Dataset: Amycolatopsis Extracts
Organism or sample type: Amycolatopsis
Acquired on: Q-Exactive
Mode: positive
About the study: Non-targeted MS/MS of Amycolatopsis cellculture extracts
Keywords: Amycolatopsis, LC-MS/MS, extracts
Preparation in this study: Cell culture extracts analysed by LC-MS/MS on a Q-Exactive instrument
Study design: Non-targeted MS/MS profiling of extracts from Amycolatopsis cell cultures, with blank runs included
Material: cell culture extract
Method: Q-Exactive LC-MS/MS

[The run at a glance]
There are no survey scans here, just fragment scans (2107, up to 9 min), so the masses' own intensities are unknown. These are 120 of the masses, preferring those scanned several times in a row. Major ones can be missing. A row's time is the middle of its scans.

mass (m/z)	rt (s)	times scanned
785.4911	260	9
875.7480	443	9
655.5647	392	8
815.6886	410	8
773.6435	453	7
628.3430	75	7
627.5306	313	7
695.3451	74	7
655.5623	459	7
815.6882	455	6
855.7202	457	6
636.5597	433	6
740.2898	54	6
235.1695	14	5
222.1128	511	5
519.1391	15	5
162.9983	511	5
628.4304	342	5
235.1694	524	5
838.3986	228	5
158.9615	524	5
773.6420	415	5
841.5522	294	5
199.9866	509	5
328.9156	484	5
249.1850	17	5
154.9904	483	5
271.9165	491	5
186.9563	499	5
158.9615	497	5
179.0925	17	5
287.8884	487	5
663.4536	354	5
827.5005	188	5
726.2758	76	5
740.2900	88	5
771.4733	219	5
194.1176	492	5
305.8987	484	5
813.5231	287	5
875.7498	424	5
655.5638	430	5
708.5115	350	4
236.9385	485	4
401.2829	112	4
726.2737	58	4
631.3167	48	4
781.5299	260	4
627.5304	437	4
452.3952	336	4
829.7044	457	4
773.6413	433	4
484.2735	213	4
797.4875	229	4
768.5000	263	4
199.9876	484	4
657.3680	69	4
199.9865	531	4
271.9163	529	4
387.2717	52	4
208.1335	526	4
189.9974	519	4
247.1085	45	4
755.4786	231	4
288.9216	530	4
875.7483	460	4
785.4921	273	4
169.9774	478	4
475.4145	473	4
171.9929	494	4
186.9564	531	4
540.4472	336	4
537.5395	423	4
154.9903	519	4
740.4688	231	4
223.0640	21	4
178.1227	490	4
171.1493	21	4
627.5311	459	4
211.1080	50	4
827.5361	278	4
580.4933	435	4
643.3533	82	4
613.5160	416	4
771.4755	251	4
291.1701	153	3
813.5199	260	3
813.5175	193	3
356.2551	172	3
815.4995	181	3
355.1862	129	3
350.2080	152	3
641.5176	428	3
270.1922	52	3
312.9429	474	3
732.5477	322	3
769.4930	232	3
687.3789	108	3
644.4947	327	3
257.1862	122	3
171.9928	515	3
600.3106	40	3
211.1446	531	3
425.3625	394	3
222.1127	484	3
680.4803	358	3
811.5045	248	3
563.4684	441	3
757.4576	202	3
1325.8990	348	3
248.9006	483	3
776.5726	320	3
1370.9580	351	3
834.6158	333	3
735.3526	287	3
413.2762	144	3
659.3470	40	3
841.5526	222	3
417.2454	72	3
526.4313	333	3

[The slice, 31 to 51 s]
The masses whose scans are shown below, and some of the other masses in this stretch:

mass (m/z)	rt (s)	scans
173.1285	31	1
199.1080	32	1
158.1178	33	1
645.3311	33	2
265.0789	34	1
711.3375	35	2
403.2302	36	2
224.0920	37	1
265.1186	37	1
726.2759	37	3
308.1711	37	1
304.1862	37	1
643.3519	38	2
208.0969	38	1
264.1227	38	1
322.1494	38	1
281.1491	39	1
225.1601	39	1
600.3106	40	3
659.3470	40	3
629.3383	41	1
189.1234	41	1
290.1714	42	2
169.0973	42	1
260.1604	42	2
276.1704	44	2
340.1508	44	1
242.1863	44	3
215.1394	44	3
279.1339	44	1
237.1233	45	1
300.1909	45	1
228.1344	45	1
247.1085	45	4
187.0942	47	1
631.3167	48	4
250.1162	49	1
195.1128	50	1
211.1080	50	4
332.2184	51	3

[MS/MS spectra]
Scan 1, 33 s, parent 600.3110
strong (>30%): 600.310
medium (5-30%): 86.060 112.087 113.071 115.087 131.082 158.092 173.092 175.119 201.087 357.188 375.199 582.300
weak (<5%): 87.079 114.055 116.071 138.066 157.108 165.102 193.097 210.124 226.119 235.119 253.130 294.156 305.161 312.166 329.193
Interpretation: Formula candidates: C30H40F2N7O4+, score 0.77; C28H46N3O11+, score 0.15; C23H46N5O13+, score 0.08. Top candidate: [M+H]+ of C30H39F2N7O4. If C30H40F2N7O4+: peaks explained: 582.300 C30H38F2N7O3+, 312.166 C13H22N5O4+, 201.087 C8H13N2O4+, 193.097 C10H13N2O2+, 175.119 C6H15N4O2+, 173.092 C7H13N2O3+, 165.102 C9H13N2O+, 158.092 C6H12N3O2+, 157.108 C6H13N4O+, 138.066 C6H8N3O+, 131.082 C5H11N2O2+, 116.071 C5H10NO2+, 115.087 C5H11N2O+, 114.055 C5H8NO2+, 113.071 C5H9N2O+, 112.087 C5H10N3+, 86.060 C4H8NO+. Mass differences fit H2O to 582.300.

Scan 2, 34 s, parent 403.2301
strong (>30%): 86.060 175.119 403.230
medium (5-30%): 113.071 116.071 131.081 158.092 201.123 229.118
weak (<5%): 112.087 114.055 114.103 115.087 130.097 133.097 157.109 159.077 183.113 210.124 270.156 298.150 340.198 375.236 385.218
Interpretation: Likely formula C16H30N6O6 ([M+H]+, ion C16H31N6O6+).
Peak formulas, by exact mass:
- 86.060 C4H8NO+
- 112.087 C5H10N3+
- 113.071 C5H9N2O+
- 114.055 C5H8NO2+
- 115.087 C5H11N2O+
- 116.071 C5H10NO2+
- 130.097 C5H12N3O+
- 131.081 C5H11N2O2+
- 158.092 C6H12N3O2+
- 175.119 C6H15N4O2+
- 201.123 C9H17N2O3+
- 229.118 C10H17N2O4+
- 403.230 C16H31N6O6+ (precursor)

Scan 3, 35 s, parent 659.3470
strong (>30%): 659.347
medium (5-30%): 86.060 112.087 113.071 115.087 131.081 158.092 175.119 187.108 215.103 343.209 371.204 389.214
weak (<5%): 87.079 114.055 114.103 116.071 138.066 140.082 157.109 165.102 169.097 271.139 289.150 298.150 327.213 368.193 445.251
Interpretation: Low-mass fragments fit 131.081 C5H11N2O2+, 116.071 C5H10NO2+, 115.087 C5H11N2O+, 114.055 C5H8NO2+, 113.071 C5H9N2O+, 86.060 C4H8NO+.

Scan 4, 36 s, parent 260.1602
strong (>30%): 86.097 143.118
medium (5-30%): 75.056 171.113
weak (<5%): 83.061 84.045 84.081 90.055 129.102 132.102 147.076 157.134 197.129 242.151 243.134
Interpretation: Likely formula C11H21N3O4 ([M+H]+, ion C11H22N3O4+).
Peak formulas, by exact mass:
- 75.056 C2H7N2O+
- 86.097 C5H12N+
- 143.118 C7H15N2O+
- 147.076 C5H11N2O3+
- 171.113 C8H15N2O2+
Candidates for C11H21N3O4 [M+H]+, with the chance of each:
- Gly-Ile-Ala, CCC(C)C(NC(=O)CN)C(=O)NC(C)C(=O)O 0.22
- Gly-Leu-Ala, CC(C)CC(NC(=O)CN)C(=O)NC(C)C(=O)O 0.06
- Gly-Ala-Ile, CCC(C)C(NC(=O)C(C)NC(=O)CN)C(=O)O 0.05
- something else 0.67

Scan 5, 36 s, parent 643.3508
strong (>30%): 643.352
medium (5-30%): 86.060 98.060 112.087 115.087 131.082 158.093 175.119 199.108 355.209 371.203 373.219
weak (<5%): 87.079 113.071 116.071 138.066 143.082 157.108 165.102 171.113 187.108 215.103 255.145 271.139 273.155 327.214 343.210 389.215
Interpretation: Low-mass fragments fit 143.082 C6H11N2O2+, 138.066 C6H8N3O+, 131.082 C5H11N2O2+, 116.071 C5H10NO2+, 115.087 C5H11N2O+, 113.071 C5H9N2O+, 86.060 C4H8NO+.

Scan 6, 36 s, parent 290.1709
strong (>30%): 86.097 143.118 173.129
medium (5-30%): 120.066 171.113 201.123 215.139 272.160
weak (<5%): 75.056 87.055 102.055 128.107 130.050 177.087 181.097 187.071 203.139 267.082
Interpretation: Likely formula C12H23N3O5 ([M+H]+, ion C12H24N3O5+). Likely class: Carboxylic acids and derivatives.
Peak formulas, by exact mass:
- 86.097 C5H12N+
- 120.066 C4H10NO3+
- 143.118 C7H15N2O+
- 171.113 C8H15N2O2+
- 173.129 C8H17N2O2+
- 177.087 C6H13N2O4+
- 187.071 C7H11N2O4+
- 201.123 C9H17N2O3+
- 215.139 C10H19N2O3+
- 272.160 C12H22N3O4+
Candidates for C12H23N3O5 [M+H]+, with the chance of each:
- Leu-Ser-Ala, CC(C)CC(N)C(=O)NC(CO)C(=O)NC(C)C(=O)O 0.08
- Ser-Leu-Ala, CC(C)CC(NC(=O)C(N)CO)C(=O)NC(C)C(=O)O 0.07
- Gly-Leu-Thr, CC(C)CC(NC(=O)CN)C(=O)NC(C(=O)O)C(C)O 0.06
- something else 0.79

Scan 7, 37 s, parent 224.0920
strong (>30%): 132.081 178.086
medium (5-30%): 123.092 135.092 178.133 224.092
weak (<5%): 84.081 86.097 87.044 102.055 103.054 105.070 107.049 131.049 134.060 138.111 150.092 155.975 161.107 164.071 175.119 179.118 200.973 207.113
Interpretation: [M+H]+ of C11H13NO4; best candidate, uncertain: 2-(carboxymethylamino)-3-phenylpropanoic acid, O=C(O)CNC(Cc1ccccc1)C(=O)O. Likely class: Carboxylic acids and derivatives.
Peak formulas, by exact mass:
- 132.081 C9H10N+
- 178.086 C10H12NO2+
- 224.092 C11H14NO4+ (precursor)
Candidates for C11H13NO4 [M+H]+, with the chance of each:
- 2-(carboxymethylamino)-3-phenylpropanoic acid, O=C(O)CNC(Cc1ccccc1)C(=O)O 0.51
- something else 0.49

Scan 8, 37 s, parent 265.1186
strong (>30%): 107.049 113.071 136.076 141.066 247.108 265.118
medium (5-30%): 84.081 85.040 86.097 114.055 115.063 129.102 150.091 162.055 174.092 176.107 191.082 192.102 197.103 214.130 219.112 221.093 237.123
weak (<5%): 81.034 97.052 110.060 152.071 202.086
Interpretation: [M+H]+ of C13H16N2O4; a weak lead is CC(O)C1NC(=O)C(Cc2ccc(O)cc2)NC1=O or something close to it. Likely class: Carboxylic acids and derivatives.
Peak formulas, by exact mass:
- 81.034 C5H5O+
- 84.081 C5H10N+
- 85.040 C3H5N2O+
- 86.097 C5H12N+
- 107.049 C7H7O+
- 110.060 C6H8NO+
- 113.071 C5H9N2O+
- 114.055 C5H8NO2+
- 129.102 C6H13N2O+
- 136.076 C8H10NO+
- 141.066 C6H9N2O2+
- 150.091 C9H12NO+
- 152.071 C8H10NO2+
- 162.055 C9H8NO2+
- 174.092 C11H12NO+
- 176.107 C11H14NO+
- 191.082 C10H11N2O2+
- 192.102 C11H14NO2+
- 202.086 C12H12NO2+
- 219.112 C12H15N2O2+
- 221.093 C11H13N2O3+
- 237.123 C12H17N2O3+
- 247.108 C13H15N2O3+
- 265.118 C13H17N2O4+ (precursor)

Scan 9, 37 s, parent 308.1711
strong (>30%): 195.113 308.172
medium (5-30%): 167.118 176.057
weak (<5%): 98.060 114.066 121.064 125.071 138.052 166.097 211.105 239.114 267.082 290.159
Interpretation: Likely formula C14H21N5O3 ([M+H]+, ion C14H22N5O3+).
Peak formulas, by exact mass:
- 98.060 C5H8NO+
- 125.071 C6H9N2O+
- 167.118 C9H15N2O+
- 176.057 C7H6N5O+
- 195.113 C10H15N2O2+
- 308.172 C14H22N5O3+ (precursor)

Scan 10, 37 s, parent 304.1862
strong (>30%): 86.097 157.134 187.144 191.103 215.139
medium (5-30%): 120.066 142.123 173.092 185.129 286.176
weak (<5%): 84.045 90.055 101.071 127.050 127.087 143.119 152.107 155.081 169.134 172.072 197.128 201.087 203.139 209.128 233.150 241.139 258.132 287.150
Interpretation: Likely formula C13H25N3O5 ([M+H]+, ion C13H26N3O5+). Likely class: Polypeptides.
Peak formulas, by exact mass:
- 86.097 C5H12N+
- 101.071 C4H9N2O+
- 120.066 C4H10NO3+
- 142.123 C8H16NO+
- 157.134 C8H17N2O+
- 173.092 C7H13N2O3+
- 185.129 C9H17N2O2+
- 187.144 C9H19N2O2+
- 191.103 C7H15N2O4+
- 215.139 C10H19N2O3+
- 286.176 C13H24N3O4+
Candidates for C13H25N3O5 [M+H]+, with the chance of each:
- Leu-Ala-Thr, CC(C)CC(N)C(=O)NC(C)C(=O)NC(C(=O)O)C(C)O 0.11
- something else 0.89

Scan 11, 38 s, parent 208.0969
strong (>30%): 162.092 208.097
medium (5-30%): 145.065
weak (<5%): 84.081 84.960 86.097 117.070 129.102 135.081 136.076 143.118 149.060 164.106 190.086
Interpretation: Likely formula C11H13NO3 ([M+H]+, ion C11H14NO3+). Likely class: Tetrahydroisoquinolines.
Peak formulas, by exact mass:
- 145.065 C10H9O+
- 162.092 C10H12NO+
- 208.097 C11H14NO3+ (precursor)

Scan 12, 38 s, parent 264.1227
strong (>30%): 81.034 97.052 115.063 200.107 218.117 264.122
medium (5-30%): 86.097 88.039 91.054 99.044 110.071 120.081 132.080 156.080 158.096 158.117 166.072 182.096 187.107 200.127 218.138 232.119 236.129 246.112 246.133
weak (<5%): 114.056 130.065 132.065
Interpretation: Likely formula C14H17NO4 ([M+H]+, ion C14H18NO4+). Likely class: Carboxylic acids and derivatives.
Peak formulas, by exact mass:
- 81.034 C5H5O+
- 86.097 C5H12N+
- 88.039 C3H6NO2+
- 91.054 C7H7+
- 99.044 C5H7O2+
- 114.056 C5H8NO2+
- 120.081 C8H10N+
- 132.065 C5H10NO3+
- 132.080 C9H10N+
- 156.080 C11H10N+
- 158.096 C11H12N+
- 182.096 C13H12N+
- 200.107 C13H14NO+
- 218.117 C13H16NO2+
- 236.129 C13H18NO3+
- 246.112 C14H16NO3+
- 264.122 C14H18NO4+ (precursor)

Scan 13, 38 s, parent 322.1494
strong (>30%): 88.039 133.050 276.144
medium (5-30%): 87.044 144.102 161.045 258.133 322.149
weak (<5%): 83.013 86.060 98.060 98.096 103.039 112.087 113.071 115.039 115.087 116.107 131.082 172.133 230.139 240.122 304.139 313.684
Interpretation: Likely formula C13H23NO8 ([M+H]+, ion C13H24NO8+). Likely class: Carboxylic acids and derivatives.
Peak formulas, by exact mass:
- 87.044 C4H7O2+
- 88.039 C3H6NO2+
- 115.039 C5H7O3+
- 133.050 C5H9O4+
- 144.102 C7H14NO2+
- 161.045 C6H9O5+
- 258.133 C12H20NO5+
- 276.144 C12H22NO6+
- 322.149 C13H24NO8+ (precursor)

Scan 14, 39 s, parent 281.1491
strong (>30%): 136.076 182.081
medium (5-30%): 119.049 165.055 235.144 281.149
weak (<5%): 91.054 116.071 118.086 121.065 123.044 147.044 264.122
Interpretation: Likely formula C14H20N2O4 ([M+H]+, ion C14H21N2O4+). Likely class: Carboxylic acids and derivatives.
Peak formulas, by exact mass:
- 119.049 C8H7O+
- 136.076 C8H10NO+
- 165.055 C9H9O3+
- 182.081 C9H12NO3+
- 235.144 C13H19N2O2+
- 281.149 C14H21N2O4+ (precursor)
Candidates for C14H20N2O4 [M+H]+, with the chance of each:
- Val-Tyr, CC(C)C(N)C(=O)NC(Cc1ccc(O)cc1)C(=O)O 0.13
- 2-(5-aminopentanoylamino)-3-(4-hydroxyphenyl)propanoic acid, NCCCCC(=O)NC(Cc1ccc(O)cc1)C(=O)O 0.09
- Tyrosyl-Valine, CC(C)C(NC(=O)C(N)Cc1ccc(O)cc1)C(=O)O 0.06
- something else 0.72

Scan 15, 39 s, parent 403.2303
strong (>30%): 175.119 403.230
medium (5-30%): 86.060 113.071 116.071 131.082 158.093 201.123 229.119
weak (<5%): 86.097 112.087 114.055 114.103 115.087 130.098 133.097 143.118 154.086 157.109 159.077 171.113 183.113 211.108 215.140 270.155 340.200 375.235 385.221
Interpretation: Likely formula C16H30N6O6 ([M+H]+, ion C16H31N6O6+).
Peak formulas, by exact mass:
- 86.060 C4H8NO+
- 112.087 C5H10N3+
- 113.071 C5H9N2O+
- 114.055 C5H8NO2+
- 115.087 C5H11N2O+
- 116.071 C5H10NO2+
- 130.098 C5H12N3O+
- 131.082 C5H11N2O2+
- 158.093 C6H12N3O2+
- 175.119 C6H15N4O2+
- 201.123 C9H17N2O3+
- 229.119 C10H17N2O4+
- 403.230 C16H31N6O6+ (precursor)

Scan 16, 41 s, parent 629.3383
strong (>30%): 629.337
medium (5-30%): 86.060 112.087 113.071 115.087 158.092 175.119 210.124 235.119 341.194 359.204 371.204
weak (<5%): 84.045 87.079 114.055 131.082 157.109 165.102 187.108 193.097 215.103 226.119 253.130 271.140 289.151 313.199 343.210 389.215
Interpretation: Low-mass fragments fit 131.082 C5H11N2O2+, 115.087 C5H11N2O+, 114.055 C5H8NO2+, 113.071 C5H9N2O+, 86.060 C4H8NO+, 84.045 C4H6NO+. Often a marker: 84.045 (glutamate or glutamine fragment); isomers are possible.

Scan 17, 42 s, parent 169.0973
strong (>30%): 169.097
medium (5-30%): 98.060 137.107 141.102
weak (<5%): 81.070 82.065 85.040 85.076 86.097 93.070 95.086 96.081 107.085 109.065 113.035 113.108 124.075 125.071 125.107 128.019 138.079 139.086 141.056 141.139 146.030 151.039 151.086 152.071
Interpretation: Ion formula C8H13N2O2+; adduct and structure open.
Peak formulas, by exact mass:
- 81.070 C6H9+
- 82.065 C5H8N+
- 85.040 C3H5N2O+
- 85.076 C4H9N2+
- 86.097 C5H12N+
- 93.070 C7H9+
- 95.086 C7H11+
- 96.081 C6H10N+
- 98.060 C5H8NO+
- 109.065 C7H9O+
- 113.035 C4H5N2O2+
- 113.108 C6H13N2+
- 124.075 C7H10NO+
- 125.071 C6H9N2O+
- 125.107 C7H13N2+
- 138.079 C7H10N2O+•
- 139.086 C7H11N2O+
- 141.102 C7H13N2O+
- 151.086 C8H11N2O+
- 152.071 C8H10NO2+
- 169.097 C8H13N2O2+ (precursor)

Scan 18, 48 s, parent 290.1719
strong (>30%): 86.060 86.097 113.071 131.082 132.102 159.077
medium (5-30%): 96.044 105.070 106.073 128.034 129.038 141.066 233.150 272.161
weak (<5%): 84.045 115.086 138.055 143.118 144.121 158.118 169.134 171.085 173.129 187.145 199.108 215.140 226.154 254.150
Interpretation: Likely formula C12H23N3O5 ([M+H]+, ion C12H24N3O5+). Likely class: Carboxylic acids and derivatives.
Peak formulas, by exact mass:
- 84.045 C4H6NO+
- 86.060 C4H8NO+
- 86.097 C5H12N+
- 96.044 C5H6NO+
- 105.070 C8H9+
- 113.071 C5H9N2O+
- 128.034 C5H6NO3+
- 131.082 C5H11N2O2+
- 132.102 C6H14NO2+
- 141.066 C6H9N2O2+
- 158.118 C8H16NO2+
- 159.077 C6H11N2O3+
- 233.150 C10H21N2O4+
- 272.161 C12H22N3O4+
Candidates for C12H23N3O5 [M+H]+, with the chance of each:
- Gly-Thr-Leu, CC(C)CC(NC(=O)C(NC(=O)CN)C(C)O)C(=O)O 0.12
- Ser-Ala-Leu, CC(C)CC(NC(=O)C(C)NC(=O)C(N)CO)C(=O)O 0.03
- something else 0.85

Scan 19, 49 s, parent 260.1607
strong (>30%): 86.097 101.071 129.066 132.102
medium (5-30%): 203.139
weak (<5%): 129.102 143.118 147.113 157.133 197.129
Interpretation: Likely formula C11H21N3O4 ([M+H]+, ion C11H22N3O4+). Likely class: Carboxylic acids and derivatives.
Peak formulas, by exact mass:
- 86.097 C5H12N+
- 101.071 C4H9N2O+
- 129.066 C5H9N2O2+
- 132.102 C6H14NO2+
- 203.139 C9H19N2O3+

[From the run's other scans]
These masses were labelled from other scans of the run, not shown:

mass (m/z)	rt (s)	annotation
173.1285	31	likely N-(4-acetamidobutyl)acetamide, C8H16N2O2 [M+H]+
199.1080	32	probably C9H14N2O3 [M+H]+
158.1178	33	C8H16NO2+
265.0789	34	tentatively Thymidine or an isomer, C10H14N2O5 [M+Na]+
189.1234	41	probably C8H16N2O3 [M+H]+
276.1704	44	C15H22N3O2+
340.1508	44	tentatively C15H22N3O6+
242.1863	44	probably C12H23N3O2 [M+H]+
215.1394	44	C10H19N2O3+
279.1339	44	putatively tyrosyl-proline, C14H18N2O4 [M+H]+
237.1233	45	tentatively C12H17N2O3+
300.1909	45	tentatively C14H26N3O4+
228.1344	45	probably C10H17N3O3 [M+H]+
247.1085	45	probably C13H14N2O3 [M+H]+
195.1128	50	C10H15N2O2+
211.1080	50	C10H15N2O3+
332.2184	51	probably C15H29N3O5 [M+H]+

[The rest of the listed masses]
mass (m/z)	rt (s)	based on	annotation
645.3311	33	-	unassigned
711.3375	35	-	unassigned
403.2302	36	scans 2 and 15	probably C16H30N6O6 [M+H]+
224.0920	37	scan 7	tentatively 2-(carboxymethylamino)-3-phenylpropanoic acid, C11H13NO4 [M+H]+
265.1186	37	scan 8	tentatively CC(O)C1NC(=O)C(Cc2ccc(O)cc2)NC1=O or an isomer, C13H16N2O4 [M+H]+
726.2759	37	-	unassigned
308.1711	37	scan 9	probably C14H21N5O3 [M+H]+
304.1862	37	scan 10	probably C13H25N3O5 [M+H]+
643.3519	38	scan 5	unassigned
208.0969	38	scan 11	probably C11H13NO3 [M+H]+
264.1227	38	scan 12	probably C14H17NO4 [M+H]+
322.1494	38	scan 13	probably C13H23NO8 [M+H]+
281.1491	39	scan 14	probably C14H20N2O4 [M+H]+
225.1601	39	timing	probably [M+H-NH3]+ of the molecule that gives 242.1863 (C12H23N3O2)
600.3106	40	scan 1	unassigned
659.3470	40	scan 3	unassigned
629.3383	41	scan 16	unassigned
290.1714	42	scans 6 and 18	probably C12H23N3O5 [M+H]+
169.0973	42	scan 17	C8H13N2O2+
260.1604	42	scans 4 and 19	probably C11H21N3O4 [M+H]+
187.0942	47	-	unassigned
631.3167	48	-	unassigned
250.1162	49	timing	probably [M+Na]+ of the molecule that gives 228.1344 (C10H17N3O3)

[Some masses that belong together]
- At 44 s, 2 masses probably come from one molecule, C12H23N3O2: 242.1863 [M+H]+ and 225.1601 [M+H-NH3]+.
- At 45 s, 2 masses probably come from one molecule, C10H17N3O3: 228.1344 [M+H]+ and 250.1162 [M+Na]+.